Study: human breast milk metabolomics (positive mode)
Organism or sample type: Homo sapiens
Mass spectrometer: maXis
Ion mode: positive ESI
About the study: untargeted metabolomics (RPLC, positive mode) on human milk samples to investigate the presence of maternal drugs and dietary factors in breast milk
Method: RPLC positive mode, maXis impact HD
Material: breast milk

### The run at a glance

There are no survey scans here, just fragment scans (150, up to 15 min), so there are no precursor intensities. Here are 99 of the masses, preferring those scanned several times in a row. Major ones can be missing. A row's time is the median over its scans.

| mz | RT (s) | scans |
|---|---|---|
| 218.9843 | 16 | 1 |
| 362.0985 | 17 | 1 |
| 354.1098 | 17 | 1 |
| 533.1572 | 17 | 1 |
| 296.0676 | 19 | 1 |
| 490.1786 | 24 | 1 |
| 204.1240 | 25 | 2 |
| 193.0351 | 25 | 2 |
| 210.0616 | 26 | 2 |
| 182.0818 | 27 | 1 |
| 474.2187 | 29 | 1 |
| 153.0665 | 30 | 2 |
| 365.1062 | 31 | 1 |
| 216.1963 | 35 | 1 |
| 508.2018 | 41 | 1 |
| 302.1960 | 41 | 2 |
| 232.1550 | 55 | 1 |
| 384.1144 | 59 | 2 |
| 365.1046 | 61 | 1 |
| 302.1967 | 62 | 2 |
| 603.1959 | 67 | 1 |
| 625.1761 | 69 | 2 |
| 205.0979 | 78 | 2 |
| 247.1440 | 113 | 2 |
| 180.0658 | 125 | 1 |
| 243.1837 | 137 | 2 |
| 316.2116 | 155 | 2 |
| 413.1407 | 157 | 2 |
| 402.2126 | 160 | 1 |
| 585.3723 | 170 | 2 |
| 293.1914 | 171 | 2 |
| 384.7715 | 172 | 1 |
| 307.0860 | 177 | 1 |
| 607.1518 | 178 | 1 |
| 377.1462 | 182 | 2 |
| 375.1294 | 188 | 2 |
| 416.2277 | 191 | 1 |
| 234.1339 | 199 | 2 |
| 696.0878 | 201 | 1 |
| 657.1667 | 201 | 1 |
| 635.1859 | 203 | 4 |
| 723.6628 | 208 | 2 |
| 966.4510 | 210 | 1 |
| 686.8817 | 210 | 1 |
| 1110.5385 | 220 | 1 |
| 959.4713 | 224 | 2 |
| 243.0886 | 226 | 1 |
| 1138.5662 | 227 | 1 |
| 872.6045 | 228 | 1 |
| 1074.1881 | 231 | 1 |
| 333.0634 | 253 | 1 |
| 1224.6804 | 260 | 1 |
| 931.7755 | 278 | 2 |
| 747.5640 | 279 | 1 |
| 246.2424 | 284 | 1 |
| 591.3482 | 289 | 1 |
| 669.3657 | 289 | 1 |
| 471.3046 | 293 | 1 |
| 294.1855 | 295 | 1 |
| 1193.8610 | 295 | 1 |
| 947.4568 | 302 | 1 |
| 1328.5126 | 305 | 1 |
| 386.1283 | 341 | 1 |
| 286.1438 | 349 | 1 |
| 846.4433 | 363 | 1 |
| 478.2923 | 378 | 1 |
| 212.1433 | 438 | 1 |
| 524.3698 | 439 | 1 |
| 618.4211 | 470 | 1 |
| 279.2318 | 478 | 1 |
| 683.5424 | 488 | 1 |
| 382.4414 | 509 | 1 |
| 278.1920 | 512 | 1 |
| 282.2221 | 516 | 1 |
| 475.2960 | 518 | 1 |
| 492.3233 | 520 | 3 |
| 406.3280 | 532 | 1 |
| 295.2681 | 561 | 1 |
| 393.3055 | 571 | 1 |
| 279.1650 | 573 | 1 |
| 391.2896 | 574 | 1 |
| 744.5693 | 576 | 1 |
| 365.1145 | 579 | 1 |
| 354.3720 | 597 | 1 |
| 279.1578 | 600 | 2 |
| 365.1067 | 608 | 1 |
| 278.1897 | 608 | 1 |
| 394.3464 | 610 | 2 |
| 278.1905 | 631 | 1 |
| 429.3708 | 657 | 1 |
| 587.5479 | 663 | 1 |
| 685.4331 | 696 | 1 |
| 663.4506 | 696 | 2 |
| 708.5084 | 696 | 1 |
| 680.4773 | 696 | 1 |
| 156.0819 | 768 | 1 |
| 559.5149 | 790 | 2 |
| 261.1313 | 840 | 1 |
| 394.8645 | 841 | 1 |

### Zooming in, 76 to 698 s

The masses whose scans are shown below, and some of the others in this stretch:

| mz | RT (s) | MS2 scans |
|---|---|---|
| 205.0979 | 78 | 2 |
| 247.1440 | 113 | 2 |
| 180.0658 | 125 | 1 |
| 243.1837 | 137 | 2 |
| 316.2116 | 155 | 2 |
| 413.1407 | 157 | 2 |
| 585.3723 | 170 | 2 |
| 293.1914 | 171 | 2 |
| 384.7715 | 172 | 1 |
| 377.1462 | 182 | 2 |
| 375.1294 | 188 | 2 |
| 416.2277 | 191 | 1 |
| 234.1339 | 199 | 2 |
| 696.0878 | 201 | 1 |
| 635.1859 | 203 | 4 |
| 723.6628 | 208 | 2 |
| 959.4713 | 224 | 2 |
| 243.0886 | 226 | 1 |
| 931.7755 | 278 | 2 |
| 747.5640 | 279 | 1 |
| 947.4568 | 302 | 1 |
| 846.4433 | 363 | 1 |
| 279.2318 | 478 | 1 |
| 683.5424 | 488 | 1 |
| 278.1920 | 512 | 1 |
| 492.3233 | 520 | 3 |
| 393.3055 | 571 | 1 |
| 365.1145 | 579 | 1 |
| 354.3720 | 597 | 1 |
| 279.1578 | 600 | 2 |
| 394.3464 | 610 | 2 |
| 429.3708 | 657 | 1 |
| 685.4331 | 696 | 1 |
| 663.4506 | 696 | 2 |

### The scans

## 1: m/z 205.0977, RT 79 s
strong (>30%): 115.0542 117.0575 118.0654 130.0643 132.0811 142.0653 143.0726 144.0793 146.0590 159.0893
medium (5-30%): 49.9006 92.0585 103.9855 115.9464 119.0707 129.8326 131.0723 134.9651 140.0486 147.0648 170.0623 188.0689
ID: Fragment formulas: 146.0590 C9H8NO+, 142.0653 C10H8N+, 118.0654 C8H8N+. C11H12N2O2, [M+H]+: Tryptophan or an isomer (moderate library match). NC(Cc1c[nH]c2ccccc12)C(=O)O

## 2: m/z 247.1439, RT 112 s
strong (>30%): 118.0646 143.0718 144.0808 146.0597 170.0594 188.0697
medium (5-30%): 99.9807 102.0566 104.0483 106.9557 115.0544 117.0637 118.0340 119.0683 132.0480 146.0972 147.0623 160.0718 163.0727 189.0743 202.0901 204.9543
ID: The ion is C14H19N2O2+. Likely class: Carboxylic acids and derivatives.

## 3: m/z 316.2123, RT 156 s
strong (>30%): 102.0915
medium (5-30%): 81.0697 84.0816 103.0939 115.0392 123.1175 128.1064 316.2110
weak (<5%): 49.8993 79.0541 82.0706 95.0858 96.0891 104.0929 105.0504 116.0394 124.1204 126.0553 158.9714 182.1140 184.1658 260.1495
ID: Fragment formulas: 128.1064 C7H14NO+, 123.1175 C9H15+, 115.0392 C5H7O3+, 102.0915 C5H12NO+, 84.0816 C5H10N+, 81.0697 C6H9+. Likely formula C16H29NO5 ([M+H]+, ion C16H30NO5+).
Structure candidates for C16H29NO5 [M+H]+, most likely first:
COC(=O)CCC(=O)OCCN1C(C)(C)CC(O)CC1(C)C (11%)
CC1(C)CC(OC(=O)CCCC(=O)O)CC(C)(C)N1CCO (in silico) (3%)
COC(=O)CCC(=O)OC1CC(C)(C)N(CCO)C(C)(C)C1 (in silico) (3%)
other (83%)

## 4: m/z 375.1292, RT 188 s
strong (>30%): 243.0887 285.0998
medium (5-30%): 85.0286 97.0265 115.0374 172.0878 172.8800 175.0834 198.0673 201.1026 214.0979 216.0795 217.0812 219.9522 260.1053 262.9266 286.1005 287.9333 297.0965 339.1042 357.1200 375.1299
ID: Neutral losses: H2O to 357.1200, C5H8O4 to 243.0887. Likely formula C17H18N4O6 ([M+H]+, ion C17H19N4O6+). Likely class: Pteridines and derivatives. This scan alone may not settle the call.
Structure candidates for C17H18N4O6 [M+H]+, most likely first:
Cc1cc2nc3c(=O)[nH]c(=O)nc-3n(CC(O)C(O)C(=O)CO)c2cc1C (24%)
Cc1cc2nc3c(=O)[nH]c(=O)nc-3n(CC3OC(O)C(O)C3O)c2cc1C (6%)
other (70%)

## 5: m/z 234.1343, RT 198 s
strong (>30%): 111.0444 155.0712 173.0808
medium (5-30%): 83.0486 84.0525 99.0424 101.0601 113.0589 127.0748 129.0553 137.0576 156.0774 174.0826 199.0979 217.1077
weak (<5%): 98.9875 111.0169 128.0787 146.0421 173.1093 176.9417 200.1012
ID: Peaks explained: 173.0808 C8H13O4+, 155.0712 C8H11O3+. The ion is C10H20NO5+.

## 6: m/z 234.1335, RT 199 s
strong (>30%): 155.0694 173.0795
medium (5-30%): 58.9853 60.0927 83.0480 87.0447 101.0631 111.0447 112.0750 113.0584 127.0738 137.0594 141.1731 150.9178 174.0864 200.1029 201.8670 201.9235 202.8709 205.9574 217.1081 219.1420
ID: Neutral losses: NH3 to 217.1081. Fragment formulas: 217.1081 C10H17O5+, 173.0795 C8H13O4+, 155.0694 C8H11O3+, 113.0584 C6H9O2+, 111.0447 C6H7O2+, 83.0480 C5H7O+. [M+NH4]+ of C10H16O5; best candidate, uncertain: Lactone G (AA-DEG), O=C1CCCCC(=O)OCCOCCO1.
Structure candidates for C10H16O5 [M+NH4]+, most likely first:
Lactone G (AA-DEG), O=C1CCCCC(=O)OCCOCCO1 (64%)
6-O-ethenyl 1-O-(2-hydroxyethyl) hexanedioate, C=COC(=O)CCCCC(=O)OCCO (7%)
6-(2-ethenoxyethoxy)-6-oxohexanoic acid, C=COCCOC(=O)CCCCC(=O)O (4%)
8-(2-hydroxyethoxy)-1,4-dioxaspiro[4.5]decan-6-one, O=C1CC(OCCO)CCC12OCCO2 (3%)
other (22%)

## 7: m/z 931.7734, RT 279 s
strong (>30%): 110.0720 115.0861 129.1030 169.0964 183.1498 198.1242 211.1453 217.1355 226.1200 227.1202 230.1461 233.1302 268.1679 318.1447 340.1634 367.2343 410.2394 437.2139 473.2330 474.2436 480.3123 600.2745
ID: Low-mass fragments fit 115.0861 C5H11N2O+. No formula scored well. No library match.

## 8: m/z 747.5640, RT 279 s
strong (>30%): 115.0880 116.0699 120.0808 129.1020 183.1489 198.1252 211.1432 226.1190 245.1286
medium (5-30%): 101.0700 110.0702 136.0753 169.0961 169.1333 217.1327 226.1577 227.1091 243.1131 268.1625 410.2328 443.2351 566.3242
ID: Low-mass fragments fit 116.0699 C5H10NO2+, 115.0880 C5H11N2O+, 101.0700 C4H9N2O+. Tentative formulas, best first: C40H80N2O8P+ 0.11. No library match.

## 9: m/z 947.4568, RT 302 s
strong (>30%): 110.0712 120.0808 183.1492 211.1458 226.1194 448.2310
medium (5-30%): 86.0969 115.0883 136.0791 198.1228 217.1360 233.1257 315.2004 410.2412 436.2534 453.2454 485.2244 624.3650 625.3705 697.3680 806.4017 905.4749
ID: Low-mass fragments fit 115.0883 C5H11N2O+, 86.0969 C5H12N+. Often a marker: 86.0969 (leucine or isoleucine immonium); isomers are possible. No formula scored well. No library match.

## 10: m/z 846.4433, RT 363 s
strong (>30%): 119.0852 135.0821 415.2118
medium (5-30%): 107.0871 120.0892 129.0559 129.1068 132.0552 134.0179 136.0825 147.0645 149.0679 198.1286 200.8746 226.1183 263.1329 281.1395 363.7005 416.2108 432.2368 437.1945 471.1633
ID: Low-mass fragments fit 107.0871 C8H11+. No formula scored well. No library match.

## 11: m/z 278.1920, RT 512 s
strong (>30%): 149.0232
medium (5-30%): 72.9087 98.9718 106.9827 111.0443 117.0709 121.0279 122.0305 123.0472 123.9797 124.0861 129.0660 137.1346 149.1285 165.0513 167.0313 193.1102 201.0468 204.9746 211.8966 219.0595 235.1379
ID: Tentative composition C20H24N+. This scan alone may not settle the call. Some main peaks are unassigned, so the spectrum may be mixed.

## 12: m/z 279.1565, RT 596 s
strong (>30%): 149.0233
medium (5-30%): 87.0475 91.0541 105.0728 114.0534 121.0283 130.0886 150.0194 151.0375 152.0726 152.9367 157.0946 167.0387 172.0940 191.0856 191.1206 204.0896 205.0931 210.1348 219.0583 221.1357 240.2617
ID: The ion is C16H23O4+. This scan alone may not settle the call.
Structure candidates for C16H22O4 [M+H]+, most likely first:
Octyl hydrogen phthalate, CCCCCCCCOC(=O)c1ccccc1C(=O)O (5%)
Diisobutyl phthalate, CC(C)COC(=O)c1ccccc1C(=O)OCC(C)C (4%)
Dibutyl phthalate, CCCCOC(=O)c1ccccc1C(=O)OCCCC (3%)
other (88%)

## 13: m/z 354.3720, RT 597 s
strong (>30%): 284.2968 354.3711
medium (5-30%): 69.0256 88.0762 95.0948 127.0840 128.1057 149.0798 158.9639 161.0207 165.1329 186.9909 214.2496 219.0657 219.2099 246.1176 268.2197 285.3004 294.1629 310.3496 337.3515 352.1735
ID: Tentative composition C23H48NO+. This scan alone may not settle the call.

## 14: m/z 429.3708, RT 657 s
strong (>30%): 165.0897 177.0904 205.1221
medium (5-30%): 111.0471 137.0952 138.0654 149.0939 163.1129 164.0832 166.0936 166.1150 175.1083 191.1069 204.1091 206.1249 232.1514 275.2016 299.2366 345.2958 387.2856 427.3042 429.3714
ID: Fragment formulas: 205.1221 C13H17O2+, 177.0904 C11H13O2+, 165.0897 C10H13O2+. Tentative composition C29H49O2+.

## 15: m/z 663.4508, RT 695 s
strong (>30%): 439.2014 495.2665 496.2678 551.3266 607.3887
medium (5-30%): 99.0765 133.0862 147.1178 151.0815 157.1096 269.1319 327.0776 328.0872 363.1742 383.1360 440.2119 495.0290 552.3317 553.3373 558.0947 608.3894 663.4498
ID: Level 3: C42H63O4P | [M+H]+ | Tris(2,4-di-tert-butylphenyl)phosphate or isomer | CC(C)(C)c1ccc(OP(=O)(Oc2ccc(C(C)(C)C)cc2C(C)(C)C)Oc2ccc(C(C)(C)C)cc2C(C)(C)C)c(C(C)(C)C)c1

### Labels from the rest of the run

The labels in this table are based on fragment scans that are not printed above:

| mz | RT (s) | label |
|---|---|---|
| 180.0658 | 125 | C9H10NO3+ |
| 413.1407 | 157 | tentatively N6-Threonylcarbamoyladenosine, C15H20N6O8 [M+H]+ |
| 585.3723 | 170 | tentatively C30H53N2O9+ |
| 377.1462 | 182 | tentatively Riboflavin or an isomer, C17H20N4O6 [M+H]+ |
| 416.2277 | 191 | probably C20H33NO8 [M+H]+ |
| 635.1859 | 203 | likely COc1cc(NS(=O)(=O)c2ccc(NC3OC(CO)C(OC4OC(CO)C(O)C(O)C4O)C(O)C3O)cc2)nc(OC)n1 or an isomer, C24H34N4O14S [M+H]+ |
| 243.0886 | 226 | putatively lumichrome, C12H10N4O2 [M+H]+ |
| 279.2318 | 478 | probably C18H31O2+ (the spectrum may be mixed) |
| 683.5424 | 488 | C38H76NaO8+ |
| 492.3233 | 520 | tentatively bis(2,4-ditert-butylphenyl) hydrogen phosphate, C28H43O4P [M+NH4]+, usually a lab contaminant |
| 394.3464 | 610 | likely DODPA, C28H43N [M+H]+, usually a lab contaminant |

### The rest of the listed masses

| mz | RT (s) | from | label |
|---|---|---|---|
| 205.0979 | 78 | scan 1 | tentatively Tryptophan or an isomer, C11H12N2O2 [M+H]+ |
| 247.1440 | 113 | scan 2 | C14H19N2O2+ |
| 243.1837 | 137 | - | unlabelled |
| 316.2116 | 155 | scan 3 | probably C16H29NO5 [M+H]+ |
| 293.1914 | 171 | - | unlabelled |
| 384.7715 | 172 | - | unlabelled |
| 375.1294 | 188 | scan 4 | probably C17H18N4O6 [M+H]+ |
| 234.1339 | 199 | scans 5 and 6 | tentatively Lactone G (AA-DEG), C10H16O5 [M+NH4]+, usually a lab contaminant |
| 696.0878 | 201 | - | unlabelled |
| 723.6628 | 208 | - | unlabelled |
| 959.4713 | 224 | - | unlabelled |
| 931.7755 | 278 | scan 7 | unlabelled |
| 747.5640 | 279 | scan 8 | unlabelled |
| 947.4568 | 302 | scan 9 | unlabelled |
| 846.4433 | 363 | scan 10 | unlabelled |
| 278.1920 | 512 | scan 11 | tentatively C20H24N+ (the spectrum may be mixed) |
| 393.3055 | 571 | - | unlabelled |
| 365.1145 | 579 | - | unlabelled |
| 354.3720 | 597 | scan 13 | tentatively C23H48NO+ |
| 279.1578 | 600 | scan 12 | probably C16H23O4+ |
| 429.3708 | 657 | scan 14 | tentatively C29H49O2+ |
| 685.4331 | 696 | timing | probably [M+Na]+ of the molecule that gives 663.4506 (tentatively Tris(2,4-di-tert-butylphenyl)phosphate or an isomer), usually a lab contaminant |
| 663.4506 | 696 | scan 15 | tentatively Tris(2,4-di-tert-butylphenyl)phosphate or an isomer, C42H63O4P [M+H]+, usually a lab contaminant |

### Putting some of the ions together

- At 696 s, 2 masses probably come from one molecule, tentatively Tris(2,4-di-tert-butylphenyl)phosphate or an isomer (C42H63O4P), usually a lab contaminant: 663.4506 [M+H]+ and 685.4331 [M+Na]+.